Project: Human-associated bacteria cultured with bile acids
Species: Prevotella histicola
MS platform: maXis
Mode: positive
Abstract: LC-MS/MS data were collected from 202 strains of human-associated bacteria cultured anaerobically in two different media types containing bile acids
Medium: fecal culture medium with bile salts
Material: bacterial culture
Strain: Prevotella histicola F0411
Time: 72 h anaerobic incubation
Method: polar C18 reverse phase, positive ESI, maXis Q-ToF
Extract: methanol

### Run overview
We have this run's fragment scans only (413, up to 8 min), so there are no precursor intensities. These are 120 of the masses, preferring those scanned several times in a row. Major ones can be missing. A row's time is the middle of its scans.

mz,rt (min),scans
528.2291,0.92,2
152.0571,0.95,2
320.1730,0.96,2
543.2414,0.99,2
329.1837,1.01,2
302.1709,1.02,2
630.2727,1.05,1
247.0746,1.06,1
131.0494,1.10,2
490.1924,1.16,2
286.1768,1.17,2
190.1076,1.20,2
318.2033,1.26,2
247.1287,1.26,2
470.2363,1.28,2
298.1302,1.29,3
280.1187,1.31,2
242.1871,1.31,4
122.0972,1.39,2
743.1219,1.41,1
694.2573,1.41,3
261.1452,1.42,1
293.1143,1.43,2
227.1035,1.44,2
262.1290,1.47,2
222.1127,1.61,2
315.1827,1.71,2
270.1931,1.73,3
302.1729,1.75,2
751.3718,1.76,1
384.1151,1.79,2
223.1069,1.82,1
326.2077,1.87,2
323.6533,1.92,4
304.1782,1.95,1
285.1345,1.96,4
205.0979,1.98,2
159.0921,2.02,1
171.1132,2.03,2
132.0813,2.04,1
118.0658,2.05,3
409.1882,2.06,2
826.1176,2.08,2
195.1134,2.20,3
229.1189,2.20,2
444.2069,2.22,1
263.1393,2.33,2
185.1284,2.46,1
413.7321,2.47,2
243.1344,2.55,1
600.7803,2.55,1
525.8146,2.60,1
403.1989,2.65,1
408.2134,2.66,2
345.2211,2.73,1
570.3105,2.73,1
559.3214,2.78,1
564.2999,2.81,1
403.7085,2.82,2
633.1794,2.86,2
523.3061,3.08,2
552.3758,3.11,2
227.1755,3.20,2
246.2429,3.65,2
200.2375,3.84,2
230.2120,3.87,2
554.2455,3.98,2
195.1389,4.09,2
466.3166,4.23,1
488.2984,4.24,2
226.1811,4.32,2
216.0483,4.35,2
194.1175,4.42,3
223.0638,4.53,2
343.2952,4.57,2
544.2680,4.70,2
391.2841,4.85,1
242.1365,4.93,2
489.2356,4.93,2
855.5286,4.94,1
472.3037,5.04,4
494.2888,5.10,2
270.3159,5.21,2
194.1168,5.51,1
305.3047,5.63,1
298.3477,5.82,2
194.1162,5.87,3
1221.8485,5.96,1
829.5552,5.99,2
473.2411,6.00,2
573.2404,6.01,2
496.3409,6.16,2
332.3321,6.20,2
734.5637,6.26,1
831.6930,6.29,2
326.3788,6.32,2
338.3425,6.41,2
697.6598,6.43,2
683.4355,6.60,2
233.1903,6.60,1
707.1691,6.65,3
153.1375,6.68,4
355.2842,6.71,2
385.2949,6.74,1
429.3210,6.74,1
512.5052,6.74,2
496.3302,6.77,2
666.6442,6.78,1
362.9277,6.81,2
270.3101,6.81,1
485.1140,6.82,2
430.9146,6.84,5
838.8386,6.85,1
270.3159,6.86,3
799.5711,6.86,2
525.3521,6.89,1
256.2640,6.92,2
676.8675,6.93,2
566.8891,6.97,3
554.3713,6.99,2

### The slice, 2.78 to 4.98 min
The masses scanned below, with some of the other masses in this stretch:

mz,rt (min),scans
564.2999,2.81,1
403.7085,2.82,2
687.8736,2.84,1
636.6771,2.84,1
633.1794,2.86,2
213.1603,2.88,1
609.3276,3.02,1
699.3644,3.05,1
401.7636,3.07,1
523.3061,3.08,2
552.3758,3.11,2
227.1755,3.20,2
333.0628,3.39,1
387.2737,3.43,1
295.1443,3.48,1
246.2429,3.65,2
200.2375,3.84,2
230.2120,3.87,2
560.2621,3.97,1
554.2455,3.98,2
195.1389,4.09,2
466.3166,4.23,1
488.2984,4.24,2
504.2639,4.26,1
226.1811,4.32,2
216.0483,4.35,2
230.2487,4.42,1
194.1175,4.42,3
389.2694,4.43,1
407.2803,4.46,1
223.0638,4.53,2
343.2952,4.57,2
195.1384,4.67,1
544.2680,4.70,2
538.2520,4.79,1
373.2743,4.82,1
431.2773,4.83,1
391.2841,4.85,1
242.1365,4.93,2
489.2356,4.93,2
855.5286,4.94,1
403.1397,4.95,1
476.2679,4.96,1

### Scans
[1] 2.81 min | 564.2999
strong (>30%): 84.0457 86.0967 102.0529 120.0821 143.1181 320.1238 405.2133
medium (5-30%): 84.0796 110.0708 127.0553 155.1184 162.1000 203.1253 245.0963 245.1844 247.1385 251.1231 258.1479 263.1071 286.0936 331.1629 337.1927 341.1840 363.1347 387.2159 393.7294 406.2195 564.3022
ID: Ion C27H42N5O8+, likely [M+H]+ of C27H41N5O8; structure open. (p = 0.92) Likely class: Polypeptides. This scan alone may not settle the call.

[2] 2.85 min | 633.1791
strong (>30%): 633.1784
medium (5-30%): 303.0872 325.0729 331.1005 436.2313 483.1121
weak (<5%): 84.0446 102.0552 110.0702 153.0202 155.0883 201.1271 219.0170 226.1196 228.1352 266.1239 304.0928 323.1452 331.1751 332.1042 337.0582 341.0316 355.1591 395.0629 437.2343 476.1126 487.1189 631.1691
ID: Hesperidin, COc1ccc(C2CC(=O)c3c(O)cc(OC4OC(COC5OC(C)C(O)C(O)C5O)C(O)C(O)C4O)cc3O2)cc1O or a close isomer (C28H34O15, [M+Na]+). (p = 0.96).
Candidates for C28H34O15 [M+Na]+, with the chance of each: 28% Hesperidin, COc1ccc(C2CC(=O)c3c(O)cc(OC4OC(COC5OC(C)C(O)C(O)C5O)C(O)C(O)C4O)cc3O2)cc1O | 10% Neohesperidin, COc1ccc(C2CC(=O)c3c(O)cc(OC4OC(CO)C(O)C(O)C4OC4OC(C)C(O)C(O)C4O)cc3O2)cc1O | 8% Clematin, COc1cc(C2CC(=O)c3c(O)cc(OC4OC(COC5OC(C)C(O)C(O)C5O)C(O)C(O)C4O)cc3O2)ccc1O | 4% COc1ccc(C2CC(=O)c3c(O)cc(OC4OC(CO)C(OC5OC(C)C(O)C(O)C5O)C(O)C4O)cc3O2)cc1O | 4% COc1cc(C2CC(=O)c3c(O)cc(OC4OC(CO)C(O)C(O)C4OC4OC(C)C(O)C(O)C4O)cc3O2)ccc1O | 46% not listed

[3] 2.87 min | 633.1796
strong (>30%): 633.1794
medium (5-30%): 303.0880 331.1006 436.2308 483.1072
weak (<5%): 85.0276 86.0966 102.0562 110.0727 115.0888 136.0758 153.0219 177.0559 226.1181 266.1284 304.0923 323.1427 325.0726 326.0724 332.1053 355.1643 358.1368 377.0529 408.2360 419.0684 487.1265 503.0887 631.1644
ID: Fragments with one fitting formula: 102.0562 C4H8NO2+, 86.0966 C5H12N+.

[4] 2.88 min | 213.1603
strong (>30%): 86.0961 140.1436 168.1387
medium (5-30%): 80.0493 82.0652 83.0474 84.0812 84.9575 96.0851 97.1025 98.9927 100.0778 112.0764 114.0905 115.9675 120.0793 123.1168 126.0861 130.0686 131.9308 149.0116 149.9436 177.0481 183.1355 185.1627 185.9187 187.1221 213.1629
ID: Fragment formulas: 168.1387 C10H18NO+, 140.1436 C9H18N+, 86.0961 C5H12N+. The ion is C11H21N2O2+. (p = 0.98) Likely class: Carboxylic acids and derivatives.

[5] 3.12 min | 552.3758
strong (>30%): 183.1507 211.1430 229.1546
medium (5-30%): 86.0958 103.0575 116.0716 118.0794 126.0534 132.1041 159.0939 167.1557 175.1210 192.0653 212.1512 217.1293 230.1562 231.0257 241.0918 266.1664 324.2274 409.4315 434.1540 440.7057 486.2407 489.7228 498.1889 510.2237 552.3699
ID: Peaks explained: 229.1546 C11H21N2O3+, 212.1512 C9H18N5O+, 183.1507 C10H19N2O+, 86.0958 C5H12N+. Best ion formula, uncertain: C28H50N5O6+. (p = 0.58).
Candidates for C28H49N5O6 [M+H]+, with the chance of each: 20% CCC(C)C(N)C(=O)N1CCCC1C(=O)NC(C(=O)N1CCCC1C(=O)NC(C(=O)O)C(C)CC)C(C)CC (in silico) | 80% not listed

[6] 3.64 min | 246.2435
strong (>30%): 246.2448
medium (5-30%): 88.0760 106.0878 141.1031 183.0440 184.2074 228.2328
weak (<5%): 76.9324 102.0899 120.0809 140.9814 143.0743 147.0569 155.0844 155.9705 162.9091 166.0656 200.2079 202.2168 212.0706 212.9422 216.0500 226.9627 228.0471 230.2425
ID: Mass differences fit H2O to 228.2328. The ion is C14H32NO2+.

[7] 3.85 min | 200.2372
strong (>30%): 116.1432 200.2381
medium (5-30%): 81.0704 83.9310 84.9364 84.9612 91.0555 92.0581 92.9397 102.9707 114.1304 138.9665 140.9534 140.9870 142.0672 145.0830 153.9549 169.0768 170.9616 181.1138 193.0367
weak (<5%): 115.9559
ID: Best ion formula, uncertain: C13H30N+.

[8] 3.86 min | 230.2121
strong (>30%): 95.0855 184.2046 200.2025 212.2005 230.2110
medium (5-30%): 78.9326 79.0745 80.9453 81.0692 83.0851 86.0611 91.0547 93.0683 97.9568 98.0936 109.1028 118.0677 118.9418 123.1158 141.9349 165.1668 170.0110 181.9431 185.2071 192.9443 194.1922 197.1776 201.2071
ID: Mass differences fit H2O to 212.2005, CH2O to 200.2025. Best ion formula, uncertain: C13H28NO2+. This spectrum alone may not be enough to confirm it. (p = 0.74)

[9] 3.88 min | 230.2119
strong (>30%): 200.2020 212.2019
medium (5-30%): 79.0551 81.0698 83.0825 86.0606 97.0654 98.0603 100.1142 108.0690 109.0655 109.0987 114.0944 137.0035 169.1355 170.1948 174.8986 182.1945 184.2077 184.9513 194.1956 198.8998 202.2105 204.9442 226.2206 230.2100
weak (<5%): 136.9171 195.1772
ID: Mass differences fit H2O to 212.2019, CH2O to 200.2020, CH2O2 to 184.2077. Ion C13H28NO2+, likely [M+H]+ of C13H27NO2; structure open. (p = 0.79).
Candidates for C13H27NO2 [M+H]+, with the chance of each: 14% CCCCCCCCCCC(=O)C(N)CO (in silico) | 86% not listed

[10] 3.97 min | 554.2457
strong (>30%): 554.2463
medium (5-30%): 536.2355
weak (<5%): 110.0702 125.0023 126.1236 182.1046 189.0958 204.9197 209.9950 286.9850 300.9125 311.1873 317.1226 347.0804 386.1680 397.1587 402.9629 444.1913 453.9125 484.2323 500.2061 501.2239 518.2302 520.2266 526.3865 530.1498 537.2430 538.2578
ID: Mass differences fit H2O to 536.2355. Candidate ion formulas, none certain: C30H37FN3O4S+, score 0.10.

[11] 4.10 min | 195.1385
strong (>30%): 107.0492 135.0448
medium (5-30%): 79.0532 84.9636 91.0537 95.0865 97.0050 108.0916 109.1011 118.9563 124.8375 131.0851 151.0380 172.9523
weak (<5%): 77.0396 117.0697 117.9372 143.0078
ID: The ion is C12H19O2+. This scan alone may not settle the call. (p = 0.94).
Candidates for C12H18O2 [M+H]+, with the chance of each: 29% Sedanolide, CCCCC1OC(=O)C2=CCCCC21 | 4% C=C(C)C1CC=C(C)C(OC(C)=O)C1 | 3% CC1CCC=CC=CCCCC(=O)O1 (in silico) | 64% not listed

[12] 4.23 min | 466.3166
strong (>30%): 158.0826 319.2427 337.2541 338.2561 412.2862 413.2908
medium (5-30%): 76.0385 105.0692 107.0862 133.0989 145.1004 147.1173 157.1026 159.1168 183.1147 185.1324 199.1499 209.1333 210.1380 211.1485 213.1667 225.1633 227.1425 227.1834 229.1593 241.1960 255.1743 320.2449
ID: Formula C26H43NO6, ion [M+H]+. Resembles glycocholic acid (O=C(O)CNC(=O)CCC(C)C1CCC2C3C(O)CC4CC(O)CCC4(C)C3CC(O)C12C) but not peak for peak; possibly an isomer. Class: Lipids and lipid-like molecules / Steroids and steroid derivatives.

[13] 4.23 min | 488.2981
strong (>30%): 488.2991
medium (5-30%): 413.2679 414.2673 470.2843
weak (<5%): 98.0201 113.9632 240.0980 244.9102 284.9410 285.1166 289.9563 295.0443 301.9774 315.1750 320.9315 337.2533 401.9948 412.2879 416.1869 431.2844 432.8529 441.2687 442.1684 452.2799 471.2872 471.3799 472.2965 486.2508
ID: Appears at about the same time as scan 12, and together they fit one molecule, C26H43NO6, as [M+H]+ there and [M+Na]+ here. So this ion is probably C26H43NNaO6+.

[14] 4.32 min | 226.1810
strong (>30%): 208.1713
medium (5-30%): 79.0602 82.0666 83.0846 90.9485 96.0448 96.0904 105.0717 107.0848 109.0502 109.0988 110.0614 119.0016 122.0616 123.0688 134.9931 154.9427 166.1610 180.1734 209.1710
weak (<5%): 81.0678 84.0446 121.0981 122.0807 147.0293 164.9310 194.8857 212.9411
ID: The ion is C13H24NO2+. (p = 0.96)

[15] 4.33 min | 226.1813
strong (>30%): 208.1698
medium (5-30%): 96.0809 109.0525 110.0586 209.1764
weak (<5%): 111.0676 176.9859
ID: Mass differences fit H2O to 208.1698. Fragment formulas: 208.1698 C13H22NO+, 96.0809 C6H10N+. Best ion formula, uncertain: C13H24NO2+. (p = 0.90)

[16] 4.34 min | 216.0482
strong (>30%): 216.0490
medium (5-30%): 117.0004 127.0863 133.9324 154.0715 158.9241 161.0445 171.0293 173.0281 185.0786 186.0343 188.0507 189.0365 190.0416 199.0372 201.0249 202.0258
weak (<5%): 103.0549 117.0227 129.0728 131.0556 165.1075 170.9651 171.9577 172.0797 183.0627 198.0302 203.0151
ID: Mass differences fit HCN to 189.0365. Fragment formulas: 189.0365 C11H9OS+, 103.0549 C8H7+. Best ion formula, uncertain: C12H10NOS+.

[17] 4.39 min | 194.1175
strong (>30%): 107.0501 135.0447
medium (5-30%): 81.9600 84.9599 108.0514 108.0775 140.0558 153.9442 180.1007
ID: Mass differences fit C3H9N to 135.0447. Best ion formula, uncertain: C11H16NO2+. This scan alone may not settle the call. (p = 0.88)

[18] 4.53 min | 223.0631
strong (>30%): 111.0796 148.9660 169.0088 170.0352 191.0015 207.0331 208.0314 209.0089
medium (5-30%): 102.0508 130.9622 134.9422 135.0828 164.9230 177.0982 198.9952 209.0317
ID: Best ion formula, uncertain: C9H19S3+. This scan alone may not settle the call. Some main peaks are unassigned, so the spectrum may be mixed.

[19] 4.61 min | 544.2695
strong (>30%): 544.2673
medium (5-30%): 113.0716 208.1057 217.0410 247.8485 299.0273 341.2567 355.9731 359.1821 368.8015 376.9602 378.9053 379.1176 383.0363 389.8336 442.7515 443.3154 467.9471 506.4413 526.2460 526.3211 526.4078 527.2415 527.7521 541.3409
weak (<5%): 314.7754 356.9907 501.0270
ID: Mass differences fit NH3 to 527.2415. Best ion formula, uncertain: C31H39NNaO6+. This scan alone may not settle the call.

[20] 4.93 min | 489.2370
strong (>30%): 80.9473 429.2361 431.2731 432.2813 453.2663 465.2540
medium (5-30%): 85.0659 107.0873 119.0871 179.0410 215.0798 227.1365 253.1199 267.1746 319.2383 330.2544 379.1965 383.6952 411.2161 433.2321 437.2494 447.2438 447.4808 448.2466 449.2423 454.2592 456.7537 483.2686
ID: Fragments with one fitting formula: 119.0871 C9H11+, 85.0659 C5H9O+.

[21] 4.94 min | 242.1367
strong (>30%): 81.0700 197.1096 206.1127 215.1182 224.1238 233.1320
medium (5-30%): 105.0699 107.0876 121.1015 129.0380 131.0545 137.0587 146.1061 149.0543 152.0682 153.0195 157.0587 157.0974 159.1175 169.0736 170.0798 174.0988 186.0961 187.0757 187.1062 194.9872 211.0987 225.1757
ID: Fragments with one fitting formula: 105.0699 C8H9+.

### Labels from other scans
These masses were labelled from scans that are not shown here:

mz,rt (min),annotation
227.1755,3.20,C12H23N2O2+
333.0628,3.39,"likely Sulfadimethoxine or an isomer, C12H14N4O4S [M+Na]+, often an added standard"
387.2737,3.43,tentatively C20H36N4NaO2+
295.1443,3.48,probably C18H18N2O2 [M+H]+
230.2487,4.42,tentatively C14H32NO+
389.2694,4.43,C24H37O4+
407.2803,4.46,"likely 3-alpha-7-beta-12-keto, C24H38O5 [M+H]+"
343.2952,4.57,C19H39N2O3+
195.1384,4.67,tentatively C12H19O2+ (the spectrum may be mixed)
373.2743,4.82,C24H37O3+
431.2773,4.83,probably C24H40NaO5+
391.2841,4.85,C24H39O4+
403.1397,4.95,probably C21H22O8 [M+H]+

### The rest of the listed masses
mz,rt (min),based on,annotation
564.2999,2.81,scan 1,probably C27H41N5O8 [M+H]+
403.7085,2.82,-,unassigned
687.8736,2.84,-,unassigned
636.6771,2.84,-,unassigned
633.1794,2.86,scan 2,"Hesperidin or an isomer, C28H34O15 [M+Na]+"
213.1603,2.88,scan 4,C11H21N2O2+
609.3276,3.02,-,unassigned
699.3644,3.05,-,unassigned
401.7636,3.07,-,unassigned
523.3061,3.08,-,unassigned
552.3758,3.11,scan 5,tentatively C28H50N5O6+
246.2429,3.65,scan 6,probably C14H32NO2+
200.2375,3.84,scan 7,tentatively C13H30N+
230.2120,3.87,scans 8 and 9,probably C13H27NO2 [M+H]+
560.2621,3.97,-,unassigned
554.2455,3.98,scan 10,unassigned
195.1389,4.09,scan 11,probably C12H19O2+
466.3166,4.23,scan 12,"tentatively glycocholic acid or an isomer, C26H43NO6 [M+H]+"
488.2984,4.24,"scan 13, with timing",probably [M+Na]+ of the molecule that gives 466.3166 (tentatively glycocholic acid or an isomer)
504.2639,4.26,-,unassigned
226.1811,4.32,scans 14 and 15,C13H24NO2+
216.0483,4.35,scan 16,tentatively C12H10NOS+
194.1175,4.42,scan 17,tentatively C11H16NO2+
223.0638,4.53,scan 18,tentatively C9H19S3+ (the spectrum may be mixed)
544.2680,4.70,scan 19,tentatively C31H39NNaO6+
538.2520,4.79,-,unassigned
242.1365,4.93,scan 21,unassigned
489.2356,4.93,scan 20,unassigned
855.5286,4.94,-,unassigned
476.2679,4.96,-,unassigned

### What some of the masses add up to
- At 4.23 min, 2 masses probably come from one molecule, tentatively glycocholic acid or an isomer (C26H43NO6): 466.3166 [M+H]+ and 488.2984 [M+Na]+.